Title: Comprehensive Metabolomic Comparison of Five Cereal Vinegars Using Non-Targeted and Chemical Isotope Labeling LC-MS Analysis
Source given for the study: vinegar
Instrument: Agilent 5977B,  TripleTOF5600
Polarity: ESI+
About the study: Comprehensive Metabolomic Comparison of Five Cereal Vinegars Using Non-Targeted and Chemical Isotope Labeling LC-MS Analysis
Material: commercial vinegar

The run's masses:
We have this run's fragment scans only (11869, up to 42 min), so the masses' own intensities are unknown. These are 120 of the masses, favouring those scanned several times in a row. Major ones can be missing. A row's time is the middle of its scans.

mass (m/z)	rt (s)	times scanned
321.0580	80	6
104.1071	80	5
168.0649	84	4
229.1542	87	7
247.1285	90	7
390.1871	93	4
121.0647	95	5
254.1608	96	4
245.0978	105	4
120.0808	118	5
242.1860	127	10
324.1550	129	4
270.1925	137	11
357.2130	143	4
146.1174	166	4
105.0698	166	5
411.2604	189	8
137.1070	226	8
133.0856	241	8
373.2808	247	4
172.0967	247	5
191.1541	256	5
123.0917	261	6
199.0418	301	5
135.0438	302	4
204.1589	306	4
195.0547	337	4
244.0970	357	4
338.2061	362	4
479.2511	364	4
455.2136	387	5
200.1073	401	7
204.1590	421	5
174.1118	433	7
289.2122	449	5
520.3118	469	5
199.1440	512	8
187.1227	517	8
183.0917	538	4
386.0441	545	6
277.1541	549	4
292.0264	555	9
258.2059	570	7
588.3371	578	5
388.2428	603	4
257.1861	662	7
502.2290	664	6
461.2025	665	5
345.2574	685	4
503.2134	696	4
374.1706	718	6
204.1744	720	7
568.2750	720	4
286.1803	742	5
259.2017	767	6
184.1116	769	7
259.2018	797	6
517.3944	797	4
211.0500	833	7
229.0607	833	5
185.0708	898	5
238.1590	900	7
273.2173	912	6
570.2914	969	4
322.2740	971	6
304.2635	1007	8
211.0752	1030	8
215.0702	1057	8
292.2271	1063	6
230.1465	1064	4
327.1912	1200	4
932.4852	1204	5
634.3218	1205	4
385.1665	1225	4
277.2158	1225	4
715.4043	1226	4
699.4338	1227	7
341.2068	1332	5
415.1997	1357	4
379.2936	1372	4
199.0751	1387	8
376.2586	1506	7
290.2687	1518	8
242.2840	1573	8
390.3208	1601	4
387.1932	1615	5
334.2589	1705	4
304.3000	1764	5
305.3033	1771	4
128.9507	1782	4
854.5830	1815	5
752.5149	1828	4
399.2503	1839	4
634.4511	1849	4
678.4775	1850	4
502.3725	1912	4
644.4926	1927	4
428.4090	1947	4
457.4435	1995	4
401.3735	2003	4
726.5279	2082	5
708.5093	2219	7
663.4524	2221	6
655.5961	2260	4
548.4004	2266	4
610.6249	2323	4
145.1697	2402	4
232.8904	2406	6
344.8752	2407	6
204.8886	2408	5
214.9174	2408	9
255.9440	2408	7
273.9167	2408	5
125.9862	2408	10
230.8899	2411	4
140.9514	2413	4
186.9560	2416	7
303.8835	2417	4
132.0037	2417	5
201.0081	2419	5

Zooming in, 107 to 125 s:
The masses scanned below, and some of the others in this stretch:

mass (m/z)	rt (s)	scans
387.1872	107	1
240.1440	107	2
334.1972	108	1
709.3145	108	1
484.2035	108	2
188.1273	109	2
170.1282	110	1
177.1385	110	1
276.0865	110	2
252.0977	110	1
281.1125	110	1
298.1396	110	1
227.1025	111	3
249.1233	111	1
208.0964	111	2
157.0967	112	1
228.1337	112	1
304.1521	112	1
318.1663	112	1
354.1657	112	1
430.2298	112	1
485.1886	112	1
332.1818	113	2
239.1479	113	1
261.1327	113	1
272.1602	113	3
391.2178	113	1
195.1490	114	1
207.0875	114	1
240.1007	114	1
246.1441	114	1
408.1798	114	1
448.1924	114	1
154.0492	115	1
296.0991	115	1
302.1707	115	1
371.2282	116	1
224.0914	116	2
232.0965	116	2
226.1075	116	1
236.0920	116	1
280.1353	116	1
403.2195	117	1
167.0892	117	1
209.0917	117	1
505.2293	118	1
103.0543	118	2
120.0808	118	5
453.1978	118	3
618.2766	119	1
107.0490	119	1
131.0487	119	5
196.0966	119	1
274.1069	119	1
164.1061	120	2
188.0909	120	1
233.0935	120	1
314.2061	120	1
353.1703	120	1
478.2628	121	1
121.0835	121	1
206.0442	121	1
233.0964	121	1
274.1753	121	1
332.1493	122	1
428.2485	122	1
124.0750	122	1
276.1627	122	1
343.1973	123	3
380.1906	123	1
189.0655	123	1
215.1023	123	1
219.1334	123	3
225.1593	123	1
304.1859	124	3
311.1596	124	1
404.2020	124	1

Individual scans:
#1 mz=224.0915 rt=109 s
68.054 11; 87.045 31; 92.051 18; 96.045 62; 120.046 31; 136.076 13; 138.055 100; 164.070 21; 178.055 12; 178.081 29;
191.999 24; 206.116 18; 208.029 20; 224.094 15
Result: Ion formula C11H14NO4+; adduct and structure open. (p = 1.00). Likely class: Organooxygen compounds.
Peak assignments:
- 224.094: C11H14NO4+ (precursor)
- 164.070: C9H10NO2+ (loss of C2H4O2)
- 138.055: C7H8NO2+ (loss of C4H6O2)
- 136.076: C8H10NO+ (loss of C3H4O3)
- 96.045: C5H6NO+
- 92.051: C6H6N+
- 87.045: C4H7O2+

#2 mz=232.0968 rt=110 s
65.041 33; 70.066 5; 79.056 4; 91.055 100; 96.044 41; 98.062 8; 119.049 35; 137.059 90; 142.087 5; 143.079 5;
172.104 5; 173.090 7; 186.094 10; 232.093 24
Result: Ion formula C13H14NO3+; adduct and structure open. (p = 0.99).
Peak assignments:
- 137.059: C8H9O2+ (loss of C5H5NO)
- 119.049: C8H7O+
- 96.044: C5H6NO+
- 91.055: C7H7+
- 70.066: C4H8N+

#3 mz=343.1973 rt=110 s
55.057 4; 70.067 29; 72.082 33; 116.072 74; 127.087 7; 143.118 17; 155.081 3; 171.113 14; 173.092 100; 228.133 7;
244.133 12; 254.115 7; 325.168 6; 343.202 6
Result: C15H27N4O5+; most likely C15H26N4O5 as [M+H]+. No structure assigned. (p = 0.94). Likely class: Polypeptides.
Peak assignments:
- 343.202: C15H27N4O5+ (precursor)
- 254.115: C11H16N3O4+ (loss of C4H11NO)
- 228.133: C10H18N3O3+
- 173.092: C7H13N2O3+
- 171.113: C8H15N2O2+
- 143.118: C7H15N2O+
- 127.087: C6H11N2O+
- 116.072: C5H10NO2+

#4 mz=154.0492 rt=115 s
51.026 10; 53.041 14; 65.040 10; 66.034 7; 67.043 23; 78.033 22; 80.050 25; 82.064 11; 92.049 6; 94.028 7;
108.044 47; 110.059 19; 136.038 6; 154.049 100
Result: C7H8NO3+; most likely C7H7NO3 as [M+H]+. No structure assigned. (p = 0.98). Likely class: Pyridines and derivatives.
Peak assignments:
- 154.049: C7H8NO3+ (precursor)
- 108.044: C6H6NO+ (loss of CH2O2)
- 94.028: C5H4NO+ (loss of C2H4O2)
- 92.049: C6H6N+ (loss of CH2O3)
- 80.050: C5H6N+ (loss of C2H2O3)
- 78.033: C5H4N+ (loss of C2H4O3)
- 66.034: C4H4N+ (loss of C3H4O3)
- 65.040: C5H5+ (loss of C2H3NO3)

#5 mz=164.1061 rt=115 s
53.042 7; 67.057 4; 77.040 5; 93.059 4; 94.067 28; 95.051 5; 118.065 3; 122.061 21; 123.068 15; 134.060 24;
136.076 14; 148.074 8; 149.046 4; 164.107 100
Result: C10H14NO+; most likely C10H13NO as [M+H]+. No structure assigned. (p = 0.88).
Peak assignments:
- 164.107: C10H14NO+ (precursor)
- 136.076: C8H10NO+ (loss of C2H4)
- 134.060: C8H8NO+ (loss of C2H6)
- 122.061: C7H8NO+ (loss of C3H6)
- 118.065: C8H8N+ (loss of C2H6O)

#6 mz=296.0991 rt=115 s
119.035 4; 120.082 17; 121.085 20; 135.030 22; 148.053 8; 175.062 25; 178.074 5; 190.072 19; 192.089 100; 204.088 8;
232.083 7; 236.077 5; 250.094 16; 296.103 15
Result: C11H14N5O5+; most likely C11H13N5O5 as [M+H]+. No structure assigned. (p = 0.89).
Peak assignments:
- 250.094: C10H12N5O3+ (loss of CH2O2)
- 236.077: C9H10N5O3+ (loss of C2H4O2)
- 232.083: C10H10N5O2+ (loss of CH2O2 + H2O)
- 192.089: C8H10N5O+
- 175.062: C8H7N4O+

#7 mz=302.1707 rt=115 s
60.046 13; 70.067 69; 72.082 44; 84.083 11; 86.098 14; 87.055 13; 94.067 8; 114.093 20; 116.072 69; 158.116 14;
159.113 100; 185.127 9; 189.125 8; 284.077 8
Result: Best ion formula, uncertain: C13H24N3O5+. This ion alone may not settle the call. (p = 0.51).
Peak assignments:
- 189.125: C8H17N2O3+
- 159.113: C7H15N2O2+
- 116.072: C5H10NO2+
- 114.093: C6H12NO+
- 87.055: C3H7N2O+
- 86.098: C5H12N+

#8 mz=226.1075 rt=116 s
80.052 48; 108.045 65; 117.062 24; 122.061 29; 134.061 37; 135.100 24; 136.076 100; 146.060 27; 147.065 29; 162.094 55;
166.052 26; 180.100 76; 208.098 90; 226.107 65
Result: C11H16NO4+; most likely C11H15NO4 as [M+H]+. No structure assigned.

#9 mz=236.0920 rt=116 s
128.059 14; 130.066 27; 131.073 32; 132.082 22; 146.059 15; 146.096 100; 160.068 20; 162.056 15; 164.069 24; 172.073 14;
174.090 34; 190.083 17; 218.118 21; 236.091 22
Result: C12H14NO4+; most likely C12H13NO4 as [M+H]+. No structure assigned. (p = 0.75).
Peak assignments:
- 236.091: C12H14NO4+ (precursor)
- 164.069: C9H10NO2+ (loss of C3H4O2)
- 162.056: C9H8NO2+ (loss of C3H6O2)
- 146.096: C10H12N+ (loss of C2H2O4)
- 132.082: C9H10N+
- 130.066: C9H8N+

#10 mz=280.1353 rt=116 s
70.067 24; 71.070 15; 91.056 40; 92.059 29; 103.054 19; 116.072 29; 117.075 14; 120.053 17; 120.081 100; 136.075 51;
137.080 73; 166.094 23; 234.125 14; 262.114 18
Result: By mass alone: 120.081 C8H10N+, 103.054 C8H7+. No confident formula. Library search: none.

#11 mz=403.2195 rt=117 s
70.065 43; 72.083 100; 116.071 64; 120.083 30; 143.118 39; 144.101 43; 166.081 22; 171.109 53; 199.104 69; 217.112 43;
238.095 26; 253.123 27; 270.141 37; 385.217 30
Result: By mass alone: 116.071 C5H10NO2+, 70.065 C4H8N+. No confident formula. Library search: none.

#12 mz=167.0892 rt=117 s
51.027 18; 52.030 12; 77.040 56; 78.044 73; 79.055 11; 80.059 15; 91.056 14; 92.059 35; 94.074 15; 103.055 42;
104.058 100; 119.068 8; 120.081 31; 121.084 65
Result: Ion formula C9H12NO2+; adduct and structure open. The selected precursor is its M+1 isotope peak.

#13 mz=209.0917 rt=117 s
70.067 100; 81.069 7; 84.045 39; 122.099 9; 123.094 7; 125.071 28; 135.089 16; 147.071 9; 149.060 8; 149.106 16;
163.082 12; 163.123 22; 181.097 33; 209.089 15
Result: C10H13N2O3+; most likely C10H12N2O3 as [M+H]+. No structure assigned.

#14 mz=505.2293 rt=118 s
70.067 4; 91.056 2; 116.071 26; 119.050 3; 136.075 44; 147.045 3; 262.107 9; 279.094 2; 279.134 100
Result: C24H33N4O8+; most likely C24H32N4O8 as [M+H]+. No structure assigned. (p = 0.88).
Peak assignments:
- 279.134: C14H19N2O4+
- 262.107: C14H16NO4+
- 136.075: C8H10NO+
- 116.071: C5H10NO2+

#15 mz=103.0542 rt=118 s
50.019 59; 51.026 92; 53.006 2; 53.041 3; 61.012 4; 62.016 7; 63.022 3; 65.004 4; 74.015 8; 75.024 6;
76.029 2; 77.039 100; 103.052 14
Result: Ion formula C8H7+; adduct and structure open. May be an in-source fragment. Some main peaks are unassigned, so the spectrum may be mixed.

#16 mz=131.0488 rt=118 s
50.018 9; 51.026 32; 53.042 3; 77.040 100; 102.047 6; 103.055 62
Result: Ion formula C9H7O+; adduct and structure open. (p = 0.99).
Peak assignments:
- 103.055: C8H7+ (loss of CO)
- 77.040: C6H5+ (loss of C3H2O)

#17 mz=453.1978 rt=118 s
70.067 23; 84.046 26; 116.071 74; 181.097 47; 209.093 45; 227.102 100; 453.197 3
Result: Ion formula C20H29N4O8+; adduct and structure open. (p = 0.93).
Peak assignments:
- 453.197: C20H29N4O8+ (precursor)
- 227.102: C10H15N2O4+
- 209.093: C10H13N2O3+
- 181.097: C9H13N2O2+
- 116.071: C5H10NO2+

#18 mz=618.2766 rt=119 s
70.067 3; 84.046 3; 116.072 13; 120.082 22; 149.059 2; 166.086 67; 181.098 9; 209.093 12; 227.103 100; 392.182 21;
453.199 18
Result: C29H40N5O10+; most likely C29H39N5O10 as [M+H]+. No structure assigned. (p = 0.95). Likely class: Polypeptides.
Peak assignments:
- 392.182: C19H26N3O6+
- 227.103: C10H15N2O4+
- 209.093: C10H13N2O3+
- 181.098: C9H13N2O2+
- 166.086: C9H12NO2+
- 120.082: C8H10N+
- 116.072: C5H10NO2+
Chance of each structure for C29H39N5O10 [M+H]+:
- NC(CCC(=O)O)C(=O)N1CCCC1C(=O)N1CCCC1C(=O)NC(CCC(=O)O)C(=O)NC(Cc1ccccc1)C(=O)O (in silico) 0.17
- none of these 0.83

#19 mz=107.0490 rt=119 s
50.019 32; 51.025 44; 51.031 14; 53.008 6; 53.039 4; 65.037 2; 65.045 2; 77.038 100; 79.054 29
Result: Best ion formula, uncertain: C7H7O+. May be an in-source fragment. (p = 0.84).
Peak assignments:
- 79.054: C6H7+ (loss of CO)
- 77.038: C6H5+ (loss of CH2O)
- 53.039: C4H5+ (loss of C3H2O)

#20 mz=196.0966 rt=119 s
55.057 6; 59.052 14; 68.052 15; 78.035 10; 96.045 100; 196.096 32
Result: Best ion formula, uncertain: C10H14NO3+. This ion alone may not settle the call. (p = 0.83).
Peak assignments:
- 196.096: C10H14NO3+ (precursor)
- 96.045: C5H6NO+

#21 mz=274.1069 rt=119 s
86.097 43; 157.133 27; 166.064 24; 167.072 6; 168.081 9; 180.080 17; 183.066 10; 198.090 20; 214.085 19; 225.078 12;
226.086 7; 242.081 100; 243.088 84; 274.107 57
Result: Ion formula C15H16NO4+; adduct and structure open. (p = 0.96).
Peak assignments:
- 274.107: C15H16NO4+ (precursor)
- 242.081: C14H12NO3+ (loss of CH4O)
- 226.086: C14H12NO2+ (loss of CH4O2)
- 214.085: C13H12NO2+ (loss of C2H4O2)
- 183.066: C9H11O4+ (loss of C6H5N)
- 180.080: C13H10N+ (loss of C2H6O4)
- 168.081: C12H10N+

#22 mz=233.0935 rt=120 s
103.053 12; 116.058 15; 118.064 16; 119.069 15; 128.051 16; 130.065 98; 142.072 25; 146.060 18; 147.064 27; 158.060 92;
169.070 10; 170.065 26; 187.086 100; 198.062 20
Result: Best ion formula, uncertain: C12H13N2O3+. This spectrum alone may not be enough to confirm it. (p = 0.60).
Peak assignments:
- 187.086: C11H11N2O+ (loss of CH2O2)
- 158.060: C10H8NO+ (loss of C2H5NO2)
- 146.060: C9H8NO+ (loss of C3H5NO2)
- 130.065: C9H8N+
- 128.051: C9H6N+
- 118.064: C8H8N+
- 103.053: C8H7+
Chance of each structure for C12H12N2O3 [M+H]+:
- 2-oxospiro[1H-indole-3,4'-pyrrolidine]-2'-carboxylic acid, O=C(O)C1CC2(CN1)C(=O)Nc1ccccc12 0.25
- O=C(O)C1CCC2Nc3ccccc3C(=O)N21 0.12
- none of these 0.63

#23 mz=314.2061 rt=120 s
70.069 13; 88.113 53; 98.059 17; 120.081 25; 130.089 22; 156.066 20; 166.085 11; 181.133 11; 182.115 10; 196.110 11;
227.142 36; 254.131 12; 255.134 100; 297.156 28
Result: Best ion formula, uncertain: C15H28N3O4+. (p = 0.56).
Peak assignments:
- 255.134: C12H19N2O4+ (loss of C3H9N)
- 182.115: C5H16N3O4+
- 181.133: C10H17N2O+
- 166.085: C9H12NO2+
- 156.066: C7H10NO3+
- 120.081: C8H10N+
- 88.113: C5H14N+

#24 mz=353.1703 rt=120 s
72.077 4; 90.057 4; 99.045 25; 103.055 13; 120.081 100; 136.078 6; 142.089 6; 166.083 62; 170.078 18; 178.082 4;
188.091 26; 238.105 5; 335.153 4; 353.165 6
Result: C17H25N2O6+; most likely C17H24N2O6 as [M+H]+. No structure assigned. (p = 0.94). Likely class: Carboxylic acids and derivatives.
Peak assignments:
- 188.091: C8H14NO4+
- 120.081: C8H10N+
- 103.055: C8H7+
- 99.045: C5H7O2+

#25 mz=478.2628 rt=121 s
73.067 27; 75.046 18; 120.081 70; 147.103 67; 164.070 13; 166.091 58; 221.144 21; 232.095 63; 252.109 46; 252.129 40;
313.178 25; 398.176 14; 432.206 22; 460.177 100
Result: Best ion formula, uncertain: C22H40NO10+. This spectrum alone may not be enough to confirm it.

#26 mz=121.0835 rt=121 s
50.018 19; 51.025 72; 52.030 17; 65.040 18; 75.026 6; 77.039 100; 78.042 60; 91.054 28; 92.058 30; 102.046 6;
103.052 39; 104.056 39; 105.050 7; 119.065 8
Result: Ion formula C8H10N+; adduct and structure open. The selected precursor is its M+1 isotope peak.

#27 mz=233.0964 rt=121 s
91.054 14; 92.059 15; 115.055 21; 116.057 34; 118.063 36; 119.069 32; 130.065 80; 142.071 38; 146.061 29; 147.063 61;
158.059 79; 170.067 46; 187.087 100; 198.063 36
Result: By mass alone: 115.055 C9H7+. No confident formula. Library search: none.

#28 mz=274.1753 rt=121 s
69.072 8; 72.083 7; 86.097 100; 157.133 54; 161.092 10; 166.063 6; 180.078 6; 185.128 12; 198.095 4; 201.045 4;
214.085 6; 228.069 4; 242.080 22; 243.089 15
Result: Best ion formula, uncertain: C12H24N3O4+. (p = 0.59).
Peak assignments:
- 185.128: C9H17N2O2+ (loss of C3H7NO2)
- 161.092: C6H13N2O3+
- 157.133: C8H17N2O+
- 86.097: C5H12N+
Chance of each structure for C12H23N3O4 [M+H]+:
- Leu-Ala-Ala, CC(C)CC(N)C(=O)NC(C)C(=O)NC(C)C(=O)O 0.15
- Ala-Ile-Ala, CCC(C)C(NC(=O)C(C)N)C(=O)NC(C)C(=O)O 0.12
- Ala-Leu-Ala, CC(C)CC(NC(=O)C(C)N)C(=O)NC(C)C(=O)O 0.10
- Ile-Ala-Ala, CCC(C)C(N)C(=O)NC(C)C(=O)NC(C)C(=O)O 0.09
- none of these 0.54

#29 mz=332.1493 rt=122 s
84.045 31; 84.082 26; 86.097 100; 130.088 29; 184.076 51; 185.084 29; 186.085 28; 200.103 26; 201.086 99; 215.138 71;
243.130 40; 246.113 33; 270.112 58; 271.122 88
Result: By mass alone: 86.097 C5H12N+, 84.045 C4H6NO+. No confident formula. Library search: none.

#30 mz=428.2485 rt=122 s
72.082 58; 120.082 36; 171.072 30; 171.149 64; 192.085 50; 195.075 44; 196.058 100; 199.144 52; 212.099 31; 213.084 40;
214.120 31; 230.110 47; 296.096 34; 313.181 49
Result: Best ion formula, uncertain: C19H34N5O6+. (p = 0.57).
Peak assignments:
- 213.084: C4H13N4O6+
- 199.144: C10H19N2O2+
- 171.149: C9H19N2O+
- 120.082: C8H10N+
- 72.082: C4H10N+

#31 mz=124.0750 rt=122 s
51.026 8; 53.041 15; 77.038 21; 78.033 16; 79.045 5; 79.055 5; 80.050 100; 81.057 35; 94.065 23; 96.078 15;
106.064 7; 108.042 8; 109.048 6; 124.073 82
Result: Neutral losses: CH2O to 94.065, C2H6O to 78.033. Ranked ion formulas (unconfirmed): C7H10NO+ 0.93. Top candidate: [M+H]+ of C7H9NO. If C7H10NO+: fragment formulas: 94.065 C6H8N+, 80.050 C5H6N+, 79.055 C6H7+, 78.033 C5H4N+, 77.038 C6H5+. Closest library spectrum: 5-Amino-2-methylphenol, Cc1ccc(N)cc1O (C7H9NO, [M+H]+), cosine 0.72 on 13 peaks; too weak to name it.

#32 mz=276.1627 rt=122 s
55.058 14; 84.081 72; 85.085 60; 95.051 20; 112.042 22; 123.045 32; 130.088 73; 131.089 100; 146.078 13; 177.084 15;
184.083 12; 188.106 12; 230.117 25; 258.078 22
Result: Ion formula C12H23N2O5+; adduct and structure open. The selected precursor is its M+1 isotope peak.

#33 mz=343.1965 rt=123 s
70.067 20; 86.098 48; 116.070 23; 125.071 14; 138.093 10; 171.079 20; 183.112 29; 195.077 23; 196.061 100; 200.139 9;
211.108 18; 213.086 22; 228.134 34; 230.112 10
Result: [M+H]+ of C15H26N4O5; a weak lead is Leu-Asn-Pro, CC(C)CC(N)C(=O)NC(CC(N)=O)C(=O)N1CCCC1C(=O)O or something close to it. (p = 0.51). Likely class: Polypeptides.
Peak assignments:
- 230.112: C9H16N3O4+
- 228.134: C10H18N3O3+
- 213.086: C9H13N2O4+
- 211.108: C10H15N2O3+
- 200.139: C9H18N3O2+
- 196.061: C9H10NO4+
- 195.077: C9H11N2O3+
- 183.112: C9H15N2O2+
- 138.093: C8H12NO+
- 125.071: C6H9N2O+
- 116.070: C5H10NO2+
- 86.098: C5H12N+

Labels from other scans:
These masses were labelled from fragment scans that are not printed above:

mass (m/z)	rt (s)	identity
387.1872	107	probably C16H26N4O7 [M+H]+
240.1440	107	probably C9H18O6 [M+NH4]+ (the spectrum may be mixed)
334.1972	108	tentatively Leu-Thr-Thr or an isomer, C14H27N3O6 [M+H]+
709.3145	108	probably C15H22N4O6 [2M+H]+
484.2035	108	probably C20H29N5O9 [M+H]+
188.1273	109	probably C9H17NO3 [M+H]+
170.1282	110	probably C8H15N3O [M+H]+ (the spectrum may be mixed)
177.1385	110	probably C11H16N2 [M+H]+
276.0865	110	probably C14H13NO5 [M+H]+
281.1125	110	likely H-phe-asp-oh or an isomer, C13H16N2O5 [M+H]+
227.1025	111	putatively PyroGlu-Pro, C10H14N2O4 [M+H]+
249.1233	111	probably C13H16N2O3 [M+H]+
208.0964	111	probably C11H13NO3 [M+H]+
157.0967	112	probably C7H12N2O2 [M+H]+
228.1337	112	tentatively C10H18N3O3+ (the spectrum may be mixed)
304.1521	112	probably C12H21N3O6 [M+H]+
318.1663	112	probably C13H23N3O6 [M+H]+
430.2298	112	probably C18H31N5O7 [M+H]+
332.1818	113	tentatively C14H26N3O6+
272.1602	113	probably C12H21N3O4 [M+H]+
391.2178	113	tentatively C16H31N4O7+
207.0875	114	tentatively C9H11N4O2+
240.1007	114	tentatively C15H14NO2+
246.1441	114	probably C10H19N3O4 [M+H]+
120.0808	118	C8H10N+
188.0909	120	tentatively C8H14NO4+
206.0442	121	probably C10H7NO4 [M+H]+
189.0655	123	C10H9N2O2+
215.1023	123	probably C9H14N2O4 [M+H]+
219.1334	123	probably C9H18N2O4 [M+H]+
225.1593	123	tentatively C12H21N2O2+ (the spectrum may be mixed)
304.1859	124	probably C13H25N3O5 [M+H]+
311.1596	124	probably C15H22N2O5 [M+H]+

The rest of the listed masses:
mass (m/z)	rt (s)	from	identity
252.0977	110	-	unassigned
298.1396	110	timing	probably [M+NH4]+ of the molecule that gives 281.1125 (likely H-phe-asp-oh or an isomer)
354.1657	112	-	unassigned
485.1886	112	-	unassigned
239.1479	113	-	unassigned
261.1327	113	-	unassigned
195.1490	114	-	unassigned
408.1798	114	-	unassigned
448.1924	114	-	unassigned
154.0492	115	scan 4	probably C7H7NO3 [M+H]+
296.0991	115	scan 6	probably C11H13N5O5 [M+H]+
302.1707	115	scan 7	tentatively C13H24N3O5+
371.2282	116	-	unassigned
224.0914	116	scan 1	C11H14NO4+
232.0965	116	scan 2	C13H14NO3+
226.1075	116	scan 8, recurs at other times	probably C11H15NO4 [M+H]+ (perhaps background, or a peak's tail)
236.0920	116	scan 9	probably C12H13NO4 [M+H]+
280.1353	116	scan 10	unassigned
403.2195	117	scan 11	unassigned
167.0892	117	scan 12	perhaps an isotope peak of C9H12NO2+
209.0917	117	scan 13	probably C10H12N2O3 [M+H]+
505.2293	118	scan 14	probably C24H32N4O8 [M+H]+
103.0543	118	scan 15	probably C8H7+ (the spectrum may be mixed)
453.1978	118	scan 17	C20H29N4O8+
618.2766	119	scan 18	probably C29H39N5O10 [M+H]+
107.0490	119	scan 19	tentatively C7H7O+
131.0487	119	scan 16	C9H7O+
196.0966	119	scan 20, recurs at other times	tentatively C10H14NO3+ (perhaps background, or a peak's tail)
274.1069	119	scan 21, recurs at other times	C15H16NO4+ (perhaps background, or a peak's tail)
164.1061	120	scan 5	probably C10H13NO [M+H]+
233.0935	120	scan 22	tentatively C12H13N2O3+
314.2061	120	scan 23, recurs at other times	tentatively C15H28N3O4+ (perhaps background, or a peak's tail)
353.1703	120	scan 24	probably C17H24N2O6 [M+H]+
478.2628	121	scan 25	tentatively C22H40NO10+
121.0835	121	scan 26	perhaps an isotope peak of C8H10N+
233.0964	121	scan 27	unassigned
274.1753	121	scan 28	tentatively C12H24N3O4+
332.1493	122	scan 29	unassigned
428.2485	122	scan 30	tentatively C19H34N5O6+
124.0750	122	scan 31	unassigned
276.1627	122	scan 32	perhaps an isotope peak of C12H23N2O5+
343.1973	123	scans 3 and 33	tentatively Leu-Asn-Pro or an isomer, C15H26N4O5 [M+H]+
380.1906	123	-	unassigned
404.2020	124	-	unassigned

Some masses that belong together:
- At 110 s, 2 masses probably come from one molecule, likely H-phe-asp-oh or an isomer (C13H16N2O5): 281.1125 [M+H]+ and 298.1396 [M+NH4]+.